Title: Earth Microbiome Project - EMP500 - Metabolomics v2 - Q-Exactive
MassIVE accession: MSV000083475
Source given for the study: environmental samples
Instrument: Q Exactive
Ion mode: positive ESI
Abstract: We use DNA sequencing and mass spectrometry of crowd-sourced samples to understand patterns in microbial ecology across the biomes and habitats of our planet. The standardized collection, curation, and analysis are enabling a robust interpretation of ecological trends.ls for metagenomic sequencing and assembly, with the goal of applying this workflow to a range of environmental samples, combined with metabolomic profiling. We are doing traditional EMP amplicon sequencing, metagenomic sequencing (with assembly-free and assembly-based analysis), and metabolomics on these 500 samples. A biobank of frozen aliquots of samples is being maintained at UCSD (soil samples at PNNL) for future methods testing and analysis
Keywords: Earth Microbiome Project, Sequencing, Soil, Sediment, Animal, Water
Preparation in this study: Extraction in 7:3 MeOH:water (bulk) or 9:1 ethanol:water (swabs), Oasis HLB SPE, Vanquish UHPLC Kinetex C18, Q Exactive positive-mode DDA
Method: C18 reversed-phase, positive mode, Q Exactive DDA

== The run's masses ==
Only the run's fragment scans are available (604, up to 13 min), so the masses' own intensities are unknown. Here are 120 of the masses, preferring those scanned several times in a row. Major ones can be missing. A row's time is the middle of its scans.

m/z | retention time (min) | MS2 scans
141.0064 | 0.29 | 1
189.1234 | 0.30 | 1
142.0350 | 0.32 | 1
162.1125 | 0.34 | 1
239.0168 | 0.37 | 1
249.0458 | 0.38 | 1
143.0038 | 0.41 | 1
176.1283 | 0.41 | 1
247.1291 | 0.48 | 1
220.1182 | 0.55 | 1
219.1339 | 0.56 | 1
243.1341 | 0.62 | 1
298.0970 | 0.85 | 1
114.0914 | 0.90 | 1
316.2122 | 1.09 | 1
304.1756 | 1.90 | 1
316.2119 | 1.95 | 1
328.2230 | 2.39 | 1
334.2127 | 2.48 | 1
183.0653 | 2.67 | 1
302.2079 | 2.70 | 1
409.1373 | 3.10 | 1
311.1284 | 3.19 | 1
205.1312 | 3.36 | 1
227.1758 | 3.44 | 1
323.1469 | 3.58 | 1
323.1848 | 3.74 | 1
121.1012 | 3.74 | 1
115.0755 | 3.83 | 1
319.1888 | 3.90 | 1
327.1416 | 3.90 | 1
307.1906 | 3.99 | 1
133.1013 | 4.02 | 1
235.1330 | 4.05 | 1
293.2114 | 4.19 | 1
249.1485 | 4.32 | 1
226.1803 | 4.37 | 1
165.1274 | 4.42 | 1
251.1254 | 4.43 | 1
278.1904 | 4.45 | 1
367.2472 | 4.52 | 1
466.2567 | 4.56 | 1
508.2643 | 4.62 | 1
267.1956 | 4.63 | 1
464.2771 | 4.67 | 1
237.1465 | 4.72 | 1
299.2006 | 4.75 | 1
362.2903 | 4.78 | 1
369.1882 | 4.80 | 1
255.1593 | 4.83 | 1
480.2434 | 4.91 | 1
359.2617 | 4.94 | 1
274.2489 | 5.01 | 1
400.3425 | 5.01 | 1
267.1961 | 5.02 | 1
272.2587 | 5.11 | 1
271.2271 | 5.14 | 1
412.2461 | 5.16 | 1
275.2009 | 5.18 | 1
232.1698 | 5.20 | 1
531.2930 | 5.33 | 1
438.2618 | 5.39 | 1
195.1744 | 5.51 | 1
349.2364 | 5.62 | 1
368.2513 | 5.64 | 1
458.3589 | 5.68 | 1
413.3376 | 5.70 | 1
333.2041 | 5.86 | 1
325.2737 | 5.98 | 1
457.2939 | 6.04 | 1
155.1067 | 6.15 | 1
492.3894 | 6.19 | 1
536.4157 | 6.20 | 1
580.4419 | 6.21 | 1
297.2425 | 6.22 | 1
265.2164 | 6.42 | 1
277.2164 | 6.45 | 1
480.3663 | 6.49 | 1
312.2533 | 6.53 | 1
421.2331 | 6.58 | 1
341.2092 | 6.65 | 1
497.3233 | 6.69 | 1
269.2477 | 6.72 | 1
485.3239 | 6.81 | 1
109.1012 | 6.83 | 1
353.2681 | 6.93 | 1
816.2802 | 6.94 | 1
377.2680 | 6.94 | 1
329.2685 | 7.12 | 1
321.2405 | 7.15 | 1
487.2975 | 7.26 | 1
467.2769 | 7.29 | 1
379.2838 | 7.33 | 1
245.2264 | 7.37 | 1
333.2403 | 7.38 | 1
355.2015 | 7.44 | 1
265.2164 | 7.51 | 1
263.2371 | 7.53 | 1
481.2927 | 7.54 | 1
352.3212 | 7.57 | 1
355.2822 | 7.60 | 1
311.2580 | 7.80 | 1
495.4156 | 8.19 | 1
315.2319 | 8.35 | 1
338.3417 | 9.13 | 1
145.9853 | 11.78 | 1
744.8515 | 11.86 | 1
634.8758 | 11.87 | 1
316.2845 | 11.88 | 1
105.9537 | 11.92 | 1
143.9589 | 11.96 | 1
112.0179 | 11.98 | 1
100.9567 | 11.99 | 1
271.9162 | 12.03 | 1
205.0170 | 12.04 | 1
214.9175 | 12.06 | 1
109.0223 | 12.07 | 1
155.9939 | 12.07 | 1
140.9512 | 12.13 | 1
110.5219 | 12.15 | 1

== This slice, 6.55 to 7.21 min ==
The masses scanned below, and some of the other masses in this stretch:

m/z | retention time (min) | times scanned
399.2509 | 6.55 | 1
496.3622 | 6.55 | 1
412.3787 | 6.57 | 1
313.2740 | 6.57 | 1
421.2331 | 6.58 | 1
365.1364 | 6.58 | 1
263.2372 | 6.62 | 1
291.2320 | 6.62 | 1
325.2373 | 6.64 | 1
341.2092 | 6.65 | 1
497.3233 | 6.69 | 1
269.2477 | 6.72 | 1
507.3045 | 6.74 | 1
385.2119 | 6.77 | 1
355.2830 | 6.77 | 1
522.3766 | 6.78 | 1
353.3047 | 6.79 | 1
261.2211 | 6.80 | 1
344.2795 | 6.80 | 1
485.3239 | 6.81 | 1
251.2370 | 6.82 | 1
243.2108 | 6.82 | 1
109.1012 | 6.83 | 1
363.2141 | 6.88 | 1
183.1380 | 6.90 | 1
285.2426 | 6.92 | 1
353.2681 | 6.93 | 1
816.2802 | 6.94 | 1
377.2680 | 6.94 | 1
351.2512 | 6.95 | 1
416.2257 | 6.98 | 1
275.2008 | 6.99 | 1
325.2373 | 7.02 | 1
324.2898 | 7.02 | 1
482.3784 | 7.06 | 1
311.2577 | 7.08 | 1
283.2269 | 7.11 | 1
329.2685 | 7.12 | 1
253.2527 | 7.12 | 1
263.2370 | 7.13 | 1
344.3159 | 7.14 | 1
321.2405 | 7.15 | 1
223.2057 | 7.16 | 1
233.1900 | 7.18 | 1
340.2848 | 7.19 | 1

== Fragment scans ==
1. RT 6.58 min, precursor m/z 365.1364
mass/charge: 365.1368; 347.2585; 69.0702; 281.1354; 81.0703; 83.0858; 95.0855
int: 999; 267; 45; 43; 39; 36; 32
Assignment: Tentative composition C20H22NaO5+. This scan alone may not settle the call.

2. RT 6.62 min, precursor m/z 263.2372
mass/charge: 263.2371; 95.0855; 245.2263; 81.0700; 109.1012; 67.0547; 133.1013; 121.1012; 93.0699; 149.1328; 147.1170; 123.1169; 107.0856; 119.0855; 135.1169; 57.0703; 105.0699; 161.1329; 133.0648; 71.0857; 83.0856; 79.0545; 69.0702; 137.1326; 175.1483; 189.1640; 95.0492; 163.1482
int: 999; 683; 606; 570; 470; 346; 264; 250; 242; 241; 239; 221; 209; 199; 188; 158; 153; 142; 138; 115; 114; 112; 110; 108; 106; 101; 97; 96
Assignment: The ion is C18H31O+. Likely class: Fatty Acyls.
Peak formulas, by exact mass:
263.2371: precursor
245.2263: C18H29+
189.1640: C14H21+
175.1483: C13H19+
163.1482: C12H19+
161.1329: C12H17+
149.1328: C11H17+
147.1170: C11H15+
137.1326: C10H17+
135.1169: C10H15+
133.1013: C10H13+
123.1169: C9H15+
121.1012: C9H13+
119.0855: C9H11+
109.1012: C8H13+
107.0856: C8H11+
105.0699: C8H9+
95.0855: C7H11+
95.0492: C6H7O+
93.0699: C7H9+
83.0856: C6H11+
81.0700: C6H9+
79.0545: C6H7+
71.0857: C5H11+
69.0702: C5H9+
67.0547: C5H7+
57.0703: C4H9+

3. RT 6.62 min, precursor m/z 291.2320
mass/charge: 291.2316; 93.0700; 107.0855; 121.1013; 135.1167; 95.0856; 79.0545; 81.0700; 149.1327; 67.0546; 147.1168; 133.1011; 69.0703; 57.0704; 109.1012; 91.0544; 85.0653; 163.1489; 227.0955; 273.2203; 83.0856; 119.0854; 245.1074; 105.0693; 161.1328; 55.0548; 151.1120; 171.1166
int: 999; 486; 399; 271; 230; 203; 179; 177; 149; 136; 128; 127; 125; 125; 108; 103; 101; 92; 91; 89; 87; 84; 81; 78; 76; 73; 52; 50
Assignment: The ion is C19H31O2+. Likely class: Fatty Acyls.
Peak formulas, by exact mass:
291.2316: precursor
163.1489: C12H19+
161.1328: C12H17+
151.1120: C10H15O+
149.1327: C11H17+
147.1168: C11H15+
135.1167: C10H15+
133.1011: C10H13+
121.1013: C9H13+
119.0854: C9H11+
109.1012: C8H13+
107.0855: C8H11+
105.0693: C8H9+
95.0856: C7H11+
93.0700: C7H9+
91.0544: C7H7+
85.0653: C5H9O+
83.0856: C6H11+
81.0700: C6H9+
79.0545: C6H7+
69.0703: C5H9+
67.0546: C5H7+
57.0704: C4H9+
55.0548: C4H7+

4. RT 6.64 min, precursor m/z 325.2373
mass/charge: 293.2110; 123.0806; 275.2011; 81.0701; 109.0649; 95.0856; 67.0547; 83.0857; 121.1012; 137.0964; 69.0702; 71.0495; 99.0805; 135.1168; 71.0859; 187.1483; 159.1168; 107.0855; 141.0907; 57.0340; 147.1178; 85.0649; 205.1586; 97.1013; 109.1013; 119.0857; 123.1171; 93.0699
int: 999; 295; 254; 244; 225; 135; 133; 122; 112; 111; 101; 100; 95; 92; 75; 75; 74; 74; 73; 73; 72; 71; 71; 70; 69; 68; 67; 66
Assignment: The ion is C19H33O4+.
Peak formulas, by exact mass:
293.2110: C18H29O3+
275.2011: C18H27O2+
205.1586: C14H21O+
159.1168: C12H15+
147.1178: C11H15+
141.0907: C8H13O2+
137.0964: C9H13O+
135.1168: C10H15+
123.1171: C9H15+
123.0806: C8H11O+
121.1012: C9H13+
119.0857: C9H11+
109.1013: C8H13+
109.0649: C7H9O+
107.0855: C8H11+
99.0805: C6H11O+
97.1013: C7H13+
95.0856: C7H11+
93.0699: C7H9+
85.0649: C5H9O+
83.0857: C6H11+
81.0701: C6H9+
71.0859: C5H11+
71.0495: C4H7O+
69.0702: C5H9+
67.0547: C5H7+
57.0340: C3H5O+

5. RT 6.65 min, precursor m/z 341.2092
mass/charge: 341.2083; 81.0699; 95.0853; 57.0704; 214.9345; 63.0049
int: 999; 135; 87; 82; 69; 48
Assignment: Tentative composition C20H30NaO3+.
Peak formulas, by exact mass:
341.2083: precursor
95.0853: C7H11+
81.0699: C6H9+
57.0704: C4H9+

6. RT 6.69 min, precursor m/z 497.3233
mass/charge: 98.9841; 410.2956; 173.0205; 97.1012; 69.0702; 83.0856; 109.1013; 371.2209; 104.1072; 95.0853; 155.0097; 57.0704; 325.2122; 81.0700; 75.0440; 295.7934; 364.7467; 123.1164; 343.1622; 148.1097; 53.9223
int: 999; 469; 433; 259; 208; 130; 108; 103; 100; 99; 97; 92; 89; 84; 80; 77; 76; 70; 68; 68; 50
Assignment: Tentatively the lipid LPG O-18:1 (C24H49O8P, [M+H]+).
Peak formulas, by exact mass:
173.0205: C3H10O6P+
155.0097: C3H8O5P+
123.1164: C9H15+
109.1013: C8H13+
98.9841: H4O4P+
97.1012: C7H13+
95.0853: C7H11+
83.0856: C6H11+
81.0700: C6H9+
75.0440: C3H7O2+
69.0702: C5H9+
57.0704: C4H9+

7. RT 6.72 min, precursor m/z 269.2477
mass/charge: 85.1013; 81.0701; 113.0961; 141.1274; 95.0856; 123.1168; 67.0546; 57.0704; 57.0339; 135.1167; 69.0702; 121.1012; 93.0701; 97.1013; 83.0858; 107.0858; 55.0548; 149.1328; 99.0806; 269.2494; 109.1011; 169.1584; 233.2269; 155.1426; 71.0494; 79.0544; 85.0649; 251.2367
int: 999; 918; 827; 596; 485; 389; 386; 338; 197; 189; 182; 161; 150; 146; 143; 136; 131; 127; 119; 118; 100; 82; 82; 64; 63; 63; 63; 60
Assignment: The ion is C17H33O2+.
Peak formulas, by exact mass:
269.2494: precursor
251.2367: C17H31O+
233.2269: C17H29+
169.1584: C11H21O+
155.1426: C10H19O+
141.1274: C9H17O+
135.1167: C10H15+
123.1168: C9H15+
121.1012: C9H13+
113.0961: C7H13O+
109.1011: C8H13+
107.0858: C8H11+
99.0806: C6H11O+
97.1013: C7H13+
95.0856: C7H11+
93.0701: C7H9+
85.1013: C6H13+
85.0649: C5H9O+
83.0858: C6H11+
81.0701: C6H9+
79.0544: C6H7+
71.0494: C4H7O+
69.0702: C5H9+
67.0546: C5H7+
57.0704: C4H9+
57.0339: C3H5O+
55.0548: C4H7+

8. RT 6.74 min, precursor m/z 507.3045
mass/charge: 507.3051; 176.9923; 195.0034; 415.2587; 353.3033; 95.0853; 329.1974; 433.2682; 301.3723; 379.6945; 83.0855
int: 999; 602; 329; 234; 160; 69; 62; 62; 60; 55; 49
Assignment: Tentatively the lipid LPG O-17:0 (C23H49O8P, [M+Na]+). Another ion of the same compound would help confirm this.
Peak formulas, by exact mass:
507.3051: precursor
433.2682: C20H43NaO6P+
415.2587: C20H41NaO5P+
353.3033: C20H42NaO3+
195.0034: C3H9NaO6P+
176.9923: C3H7NaO5P+
95.0853: C7H11+
83.0855: C6H11+

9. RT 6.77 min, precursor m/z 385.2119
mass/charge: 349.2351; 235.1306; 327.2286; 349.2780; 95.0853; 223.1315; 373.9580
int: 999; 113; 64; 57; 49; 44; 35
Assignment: Likely formula C19H35ClO4 ([M+Na]+, ion C19H35ClNaO4+). Likely class: Fatty Acyls.
Peak formulas, by exact mass:
349.2351: C19H34NaO4+
235.1306: C12H20NaO3+
223.1315: C11H20NaO3+
95.0853: C7H11+

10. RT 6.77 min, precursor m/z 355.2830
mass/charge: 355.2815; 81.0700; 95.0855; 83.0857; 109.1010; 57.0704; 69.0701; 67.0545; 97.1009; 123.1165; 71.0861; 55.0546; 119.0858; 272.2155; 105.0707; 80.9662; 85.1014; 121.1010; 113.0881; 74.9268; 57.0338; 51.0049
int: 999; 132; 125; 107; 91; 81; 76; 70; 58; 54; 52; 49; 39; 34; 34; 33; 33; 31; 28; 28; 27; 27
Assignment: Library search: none. Formula: undetermined. Small ions: 123.1165 C9H15+, 121.1010 C9H13+, 119.0858 C9H11+, 109.1010 C8H13+, 97.1009 C7H13+, 95.0855 C7H11+, 85.1014 C6H13+, 83.0857 C6H11+, 81.0700 C6H9+, 69.0701 C5H9+, 67.0545 C5H7+, 57.0704 C4H9+, 57.0338 C3H5O+, 55.0546 C4H7+.

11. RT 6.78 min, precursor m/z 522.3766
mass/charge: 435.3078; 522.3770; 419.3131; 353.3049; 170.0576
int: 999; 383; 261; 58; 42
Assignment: Tentative composition C28H53NNaO6+. This scan alone may not settle the call.
Peak formulas, by exact mass:
522.3770: precursor
435.3078: C24H44NaO5+
419.3131: C24H44NaO4+
353.3049: C22H41O3+

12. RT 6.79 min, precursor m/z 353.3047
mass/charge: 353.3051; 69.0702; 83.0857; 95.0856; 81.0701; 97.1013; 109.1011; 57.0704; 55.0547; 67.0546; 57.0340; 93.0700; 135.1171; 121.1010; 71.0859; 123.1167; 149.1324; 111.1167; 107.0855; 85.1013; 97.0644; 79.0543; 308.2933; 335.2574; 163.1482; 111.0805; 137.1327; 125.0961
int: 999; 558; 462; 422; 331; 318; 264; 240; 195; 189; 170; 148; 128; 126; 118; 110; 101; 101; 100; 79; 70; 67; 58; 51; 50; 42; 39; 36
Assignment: Likely the lipid MG 19:1 (C22H42O4, [M+H-H2O]+).
Peak formulas, by exact mass:
353.3051: precursor
163.1482: C12H19+
149.1324: C11H17+
137.1327: C10H17+
135.1171: C10H15+
125.0961: C8H13O+
123.1167: C9H15+
121.1010: C9H13+
111.1167: C8H15+
111.0805: C7H11O+
109.1011: C8H13+
107.0855: C8H11+
97.1013: C7H13+
97.0644: C6H9O+
95.0856: C7H11+
93.0700: C7H9+
85.1013: C6H13+
83.0857: C6H11+
81.0701: C6H9+
79.0543: C6H7+
71.0859: C5H11+
69.0702: C5H9+
67.0546: C5H7+
57.0704: C4H9+
57.0340: C3H5O+
55.0547: C4H7+

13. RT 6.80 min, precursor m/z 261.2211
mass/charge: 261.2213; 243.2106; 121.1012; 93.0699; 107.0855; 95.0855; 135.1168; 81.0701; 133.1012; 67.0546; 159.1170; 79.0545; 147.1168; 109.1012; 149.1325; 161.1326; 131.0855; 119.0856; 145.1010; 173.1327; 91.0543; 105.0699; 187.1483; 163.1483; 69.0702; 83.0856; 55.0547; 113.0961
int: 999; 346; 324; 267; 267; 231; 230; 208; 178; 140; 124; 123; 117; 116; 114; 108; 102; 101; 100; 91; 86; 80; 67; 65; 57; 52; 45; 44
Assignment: Tentatively the lipid FA 18:3 (C18H30O2, [M+H-H2O]+).
Peak formulas, by exact mass:
261.2213: precursor
243.2106: C18H27+
187.1483: C14H19+
173.1327: C13H17+
163.1483: C12H19+
161.1326: C12H17+
159.1170: C12H15+
149.1325: C11H17+
147.1168: C11H15+
145.1010: C11H13+
135.1168: C10H15+
133.1012: C10H13+
131.0855: C10H11+
121.1012: C9H13+
119.0856: C9H11+
113.0961: C7H13O+
109.1012: C8H13+
107.0855: C8H11+
105.0699: C8H9+
95.0855: C7H11+
93.0699: C7H9+
91.0543: C7H7+
83.0856: C6H11+
81.0701: C6H9+
79.0545: C6H7+
69.0702: C5H9+
67.0546: C5H7+
55.0547: C4H7+

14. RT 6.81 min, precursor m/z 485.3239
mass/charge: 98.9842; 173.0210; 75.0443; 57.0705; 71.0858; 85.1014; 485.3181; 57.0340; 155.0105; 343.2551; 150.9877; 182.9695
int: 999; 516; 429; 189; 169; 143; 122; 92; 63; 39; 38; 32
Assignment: Appears at about the same time as scan 8, and the two masses fit one molecule, C23H49O8P, as [M+Na]+ there and [M+H]+ here. Tentatively the lipid LPG O-17:0 (C23H49O8P, [M+H]+).
Peak formulas, by exact mass:
173.0210: C3H10O6P+
155.0105: C3H8O5P+
98.9842: H4O4P+
85.1014: C6H13+
75.0443: C3H7O2+
71.0858: C5H11+
57.0705: C4H9+
57.0340: C3H5O+

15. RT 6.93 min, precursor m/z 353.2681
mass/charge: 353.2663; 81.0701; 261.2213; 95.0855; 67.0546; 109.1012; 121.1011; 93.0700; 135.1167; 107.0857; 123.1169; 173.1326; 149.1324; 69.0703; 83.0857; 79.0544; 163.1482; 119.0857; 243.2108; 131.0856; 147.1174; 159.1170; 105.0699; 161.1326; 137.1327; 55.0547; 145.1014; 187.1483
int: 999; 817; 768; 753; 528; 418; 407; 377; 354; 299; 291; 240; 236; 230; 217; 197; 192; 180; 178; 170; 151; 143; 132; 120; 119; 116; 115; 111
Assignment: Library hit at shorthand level: MG 18:3 | C21H36O4 | [M+H]+. Double-bond position and branching are not determined.
Peak formulas, by exact mass:
353.2663: precursor
261.2213: C18H29O+
243.2108: C18H27+
187.1483: C14H19+
173.1326: C13H17+
163.1482: C12H19+
161.1326: C12H17+
159.1170: C12H15+
149.1324: C11H17+
147.1174: C11H15+
145.1014: C11H13+
137.1327: C10H17+
135.1167: C10H15+
131.0856: C10H11+
123.1169: C9H15+
121.1011: C9H13+
119.0857: C9H11+
109.1012: C8H13+
107.0857: C8H11+
105.0699: C8H9+
95.0855: C7H11+
93.0700: C7H9+
83.0857: C6H11+
81.0701: C6H9+
79.0544: C6H7+
69.0703: C5H9+
67.0546: C5H7+
55.0547: C4H7+

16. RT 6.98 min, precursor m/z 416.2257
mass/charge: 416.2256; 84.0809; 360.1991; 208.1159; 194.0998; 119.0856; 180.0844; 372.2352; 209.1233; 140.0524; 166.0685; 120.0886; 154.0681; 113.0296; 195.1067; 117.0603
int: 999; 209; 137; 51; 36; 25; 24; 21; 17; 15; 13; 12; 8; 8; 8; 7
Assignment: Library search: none. Formula candidates: C24H34NO3S+, score 0.89. If right, neutral C24H33NO3S, [M+H]+. Under C24H34NO3S+: fragments: 372.2352 C23H34NOS+, 360.1991 C21H30NO2S+, 208.1159 C12H18NS+, 194.0998 C11H16NS+, 180.0844 C10H14NS+, 166.0685 C9H12NS+, 140.0524 C7H10NS+, 119.0856 C9H11+, 84.0809 C5H10N+.

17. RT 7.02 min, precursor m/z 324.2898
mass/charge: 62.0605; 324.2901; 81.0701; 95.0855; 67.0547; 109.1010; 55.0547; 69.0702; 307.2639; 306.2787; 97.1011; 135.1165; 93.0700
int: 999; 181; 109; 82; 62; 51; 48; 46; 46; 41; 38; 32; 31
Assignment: [M+H]+ of NAE 18:2, C20H37NO2.
Peak formulas, by exact mass:
324.2901: precursor
307.2639: C20H35O2+
306.2787: C20H36NO+
109.1010: C8H13+
95.0855: C7H11+
81.0701: C6H9+
69.0702: C5H9+
67.0547: C5H7+
62.0605: C2H8NO+
55.0547: C4H7+

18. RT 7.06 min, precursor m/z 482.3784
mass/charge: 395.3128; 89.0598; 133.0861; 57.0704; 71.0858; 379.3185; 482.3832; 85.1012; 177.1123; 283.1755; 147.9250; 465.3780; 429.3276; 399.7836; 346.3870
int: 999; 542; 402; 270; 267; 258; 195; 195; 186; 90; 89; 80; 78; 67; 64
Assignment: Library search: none. Formula: undetermined. Small ions: 133.0861 C6H13O3+, 89.0598 C4H9O2+, 85.1012 C6H13+, 71.0858 C5H11+, 57.0704 C4H9+. Possible markers: 133.0861 (polyethylene glycol unit), 89.0598 (polyethylene glycol unit).

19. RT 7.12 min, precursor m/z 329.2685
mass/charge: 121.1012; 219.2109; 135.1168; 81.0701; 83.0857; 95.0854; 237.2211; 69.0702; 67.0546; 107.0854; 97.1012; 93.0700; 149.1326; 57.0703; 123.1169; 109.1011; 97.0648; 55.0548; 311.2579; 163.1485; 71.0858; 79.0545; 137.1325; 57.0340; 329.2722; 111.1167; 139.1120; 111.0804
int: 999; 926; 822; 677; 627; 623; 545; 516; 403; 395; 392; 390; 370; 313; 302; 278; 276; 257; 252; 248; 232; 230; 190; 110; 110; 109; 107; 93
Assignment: Likely formula C19H36O4 ([M+H]+, ion C19H37O4+). Likely class: Glycerolipids.
Peak formulas, by exact mass:
329.2722: precursor
311.2579: C19H35O3+
237.2211: C16H29O+
219.2109: C16H27+
163.1485: C12H19+
149.1326: C11H17+
139.1120: C9H15O+
137.1325: C10H17+
135.1168: C10H15+
123.1169: C9H15+
121.1012: C9H13+
111.1167: C8H15+
111.0804: C7H11O+
109.1011: C8H13+
107.0854: C8H11+
97.1012: C7H13+
97.0648: C6H9O+
95.0854: C7H11+
93.0700: C7H9+
83.0857: C6H11+
81.0701: C6H9+
79.0545: C6H7+
71.0858: C5H11+
69.0702: C5H9+
67.0546: C5H7+
57.0703: C4H9+
57.0340: C3H5O+
55.0548: C4H7+

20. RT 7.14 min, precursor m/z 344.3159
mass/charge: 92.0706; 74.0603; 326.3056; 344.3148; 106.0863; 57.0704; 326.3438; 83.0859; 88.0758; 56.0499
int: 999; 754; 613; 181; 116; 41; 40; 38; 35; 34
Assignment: Likely formula C20H41NO3 ([M+H]+, ion C20H42NO3+).
Peak formulas, by exact mass:
344.3148: precursor
326.3056: C20H40NO2+
106.0863: C4H12NO2+
92.0706: C3H10NO2+
74.0603: C3H8NO+
57.0704: C4H9+

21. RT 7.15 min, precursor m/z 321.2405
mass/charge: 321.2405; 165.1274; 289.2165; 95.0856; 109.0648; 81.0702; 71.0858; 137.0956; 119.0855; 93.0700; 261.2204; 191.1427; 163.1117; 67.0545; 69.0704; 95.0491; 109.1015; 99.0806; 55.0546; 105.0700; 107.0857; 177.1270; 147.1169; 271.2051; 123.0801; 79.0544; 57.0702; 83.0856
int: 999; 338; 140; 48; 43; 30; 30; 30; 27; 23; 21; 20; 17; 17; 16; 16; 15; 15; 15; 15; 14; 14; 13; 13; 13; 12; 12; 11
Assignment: Likely formula C18H34O3 ([M+Na]+, ion C18H34NaO3+). Another ion of the same compound would help confirm this.
Peak formulas, by exact mass:
321.2405: precursor
165.1274: C11H17O+
163.1117: C11H15O+
137.0956: C9H13O+
119.0855: C9H11+
109.1015: C8H13+
109.0648: C7H9O+
107.0857: C8H11+
105.0700: C8H9+
99.0806: C6H11O+
95.0856: C7H11+
95.0491: C6H7O+
93.0700: C7H9+
81.0702: C6H9+
71.0858: C5H11+
69.0704: C5H9+
67.0545: C5H7+
55.0546: C4H7+

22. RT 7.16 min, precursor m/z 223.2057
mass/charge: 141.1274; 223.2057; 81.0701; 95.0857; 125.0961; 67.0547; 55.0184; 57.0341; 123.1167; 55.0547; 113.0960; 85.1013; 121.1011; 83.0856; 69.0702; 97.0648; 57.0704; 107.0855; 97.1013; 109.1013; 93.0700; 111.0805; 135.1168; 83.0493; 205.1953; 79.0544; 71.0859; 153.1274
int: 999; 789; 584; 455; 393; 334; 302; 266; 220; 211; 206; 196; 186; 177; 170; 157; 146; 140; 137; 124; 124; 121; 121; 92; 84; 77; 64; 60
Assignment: The ion is C15H27O+.
Peak formulas, by exact mass:
223.2057: precursor
205.1953: C15H25+
153.1274: C10H17O+
141.1274: C9H17O+
135.1168: C10H15+
125.0961: C8H13O+
123.1167: C9H15+
121.1011: C9H13+
113.0960: C7H13O+
111.0805: C7H11O+
109.1013: C8H13+
107.0855: C8H11+
97.1013: C7H13+
97.0648: C6H9O+
95.0857: C7H11+
93.0700: C7H9+
85.1013: C6H13+
83.0856: C6H11+
83.0493: C5H7O+
81.0701: C6H9+
79.0544: C6H7+
71.0859: C5H11+
69.0702: C5H9+
67.0547: C5H7+
57.0704: C4H9+
57.0341: C3H5O+
55.0547: C4H7+
55.0184: C3H3O+

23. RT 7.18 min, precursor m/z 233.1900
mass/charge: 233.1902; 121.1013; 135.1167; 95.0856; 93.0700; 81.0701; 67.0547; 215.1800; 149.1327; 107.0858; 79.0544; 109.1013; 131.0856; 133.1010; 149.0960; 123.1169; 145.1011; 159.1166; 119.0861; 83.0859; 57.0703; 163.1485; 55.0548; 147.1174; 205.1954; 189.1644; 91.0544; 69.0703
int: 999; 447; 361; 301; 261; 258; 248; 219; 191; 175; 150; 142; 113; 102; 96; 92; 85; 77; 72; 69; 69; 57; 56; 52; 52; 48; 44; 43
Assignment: The ion is C16H25O+.
Peak formulas, by exact mass:
233.1902: precursor
215.1800: C16H23+
205.1954: C15H25+
189.1644: C14H21+
163.1485: C12H19+
159.1166: C12H15+
149.1327: C11H17+
149.0960: C10H13O+
147.1174: C11H15+
145.1011: C11H13+
135.1167: C10H15+
133.1010: C10H13+
131.0856: C10H11+
123.1169: C9H15+
121.1013: C9H13+
119.0861: C9H11+
109.1013: C8H13+
107.0858: C8H11+
95.0856: C7H11+
93.0700: C7H9+
91.0544: C7H7+
83.0859: C6H11+
81.0701: C6H9+
79.0544: C6H7+
69.0703: C5H9+
67.0547: C5H7+
57.0703: C4H9+
55.0548: C4H7+

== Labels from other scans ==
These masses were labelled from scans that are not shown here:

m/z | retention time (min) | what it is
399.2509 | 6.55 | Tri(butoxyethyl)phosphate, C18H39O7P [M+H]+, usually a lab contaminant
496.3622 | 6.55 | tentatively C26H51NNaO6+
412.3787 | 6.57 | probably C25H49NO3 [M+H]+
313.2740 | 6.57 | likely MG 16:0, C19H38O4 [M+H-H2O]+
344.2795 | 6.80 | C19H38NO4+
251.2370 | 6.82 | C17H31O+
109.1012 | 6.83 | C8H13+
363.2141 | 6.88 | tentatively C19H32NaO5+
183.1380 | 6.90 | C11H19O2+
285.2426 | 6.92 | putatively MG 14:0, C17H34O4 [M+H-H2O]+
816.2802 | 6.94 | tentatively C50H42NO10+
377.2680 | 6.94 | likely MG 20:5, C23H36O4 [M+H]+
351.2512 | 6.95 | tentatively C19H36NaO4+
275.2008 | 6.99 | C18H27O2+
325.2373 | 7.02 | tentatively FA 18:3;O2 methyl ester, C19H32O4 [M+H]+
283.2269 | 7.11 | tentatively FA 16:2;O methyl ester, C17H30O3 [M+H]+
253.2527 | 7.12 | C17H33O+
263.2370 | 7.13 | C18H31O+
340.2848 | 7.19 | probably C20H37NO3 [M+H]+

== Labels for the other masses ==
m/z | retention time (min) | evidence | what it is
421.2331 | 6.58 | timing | probably [M+Na]+ of the molecule that gives 399.2509 (Tri(butoxyethyl)phosphate), usually a lab contaminant
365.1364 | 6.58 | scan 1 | tentatively C20H22NaO5+
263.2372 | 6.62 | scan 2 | C18H31O+
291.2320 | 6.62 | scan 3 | C19H31O2+
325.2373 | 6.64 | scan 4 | C19H33O4+
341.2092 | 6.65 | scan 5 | tentatively C20H30NaO3+
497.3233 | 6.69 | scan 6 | tentatively LPG O-18:1, C24H49O8P [M+H]+
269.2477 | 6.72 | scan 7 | C17H33O2+
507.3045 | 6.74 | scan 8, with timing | probably [M+Na]+ of the molecule that gives 485.3239 (tentatively LPG O-17:0)
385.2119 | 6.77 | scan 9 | probably C19H35ClO4 [M+Na]+
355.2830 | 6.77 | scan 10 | unknown
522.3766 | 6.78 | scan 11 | tentatively C28H53NNaO6+
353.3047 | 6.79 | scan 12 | likely MG 19:1, C22H42O4 [M+H-H2O]+
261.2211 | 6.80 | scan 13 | tentatively FA 18:3, C18H30O2 [M+H-H2O]+
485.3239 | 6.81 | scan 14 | tentatively LPG O-17:0, C23H49O8P [M+H]+
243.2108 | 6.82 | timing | probably [M+H-2H2O]+ of the molecule that gives 261.2211 (tentatively FA 18:3)
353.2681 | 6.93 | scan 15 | putatively MG 18:3, C21H36O4 [M+H]+
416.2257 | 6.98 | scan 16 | unknown
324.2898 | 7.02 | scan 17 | NAE 18:2, C20H37NO2 [M+H]+
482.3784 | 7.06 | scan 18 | unknown
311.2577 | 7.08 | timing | probably [M+H-H2O]+ of the molecule that gives 329.2685 (C19H36O4)
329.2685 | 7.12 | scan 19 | probably C19H36O4 [M+H]+
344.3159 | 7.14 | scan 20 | probably C20H41NO3 [M+H]+
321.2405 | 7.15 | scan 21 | probably C18H34O3 [M+Na]+
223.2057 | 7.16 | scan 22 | C15H27O+
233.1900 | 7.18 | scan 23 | C16H25O+

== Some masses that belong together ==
- At 6.55 min, 2 masses probably come from one molecule, Tri(butoxyethyl)phosphate (C18H39O7P), usually a lab contaminant: 399.2509 [M+H]+ and 421.2331 [M+Na]+.
- At 6.80 min, 2 masses probably come from one molecule, tentatively FA 18:3 (C18H30O2): 261.2211 [M+H-H2O]+ and 243.2108 [M+H-2H2O]+.
- At 6.81 min, 2 masses probably come from one molecule, tentatively LPG O-17:0 (C23H49O8P): 485.3239 [M+H]+ and 507.3045 [M+Na]+.
- At 7.12 min, 2 masses probably come from one molecule, C19H36O4: 329.2685 [M+H]+ and 311.2577 [M+H-H2O]+.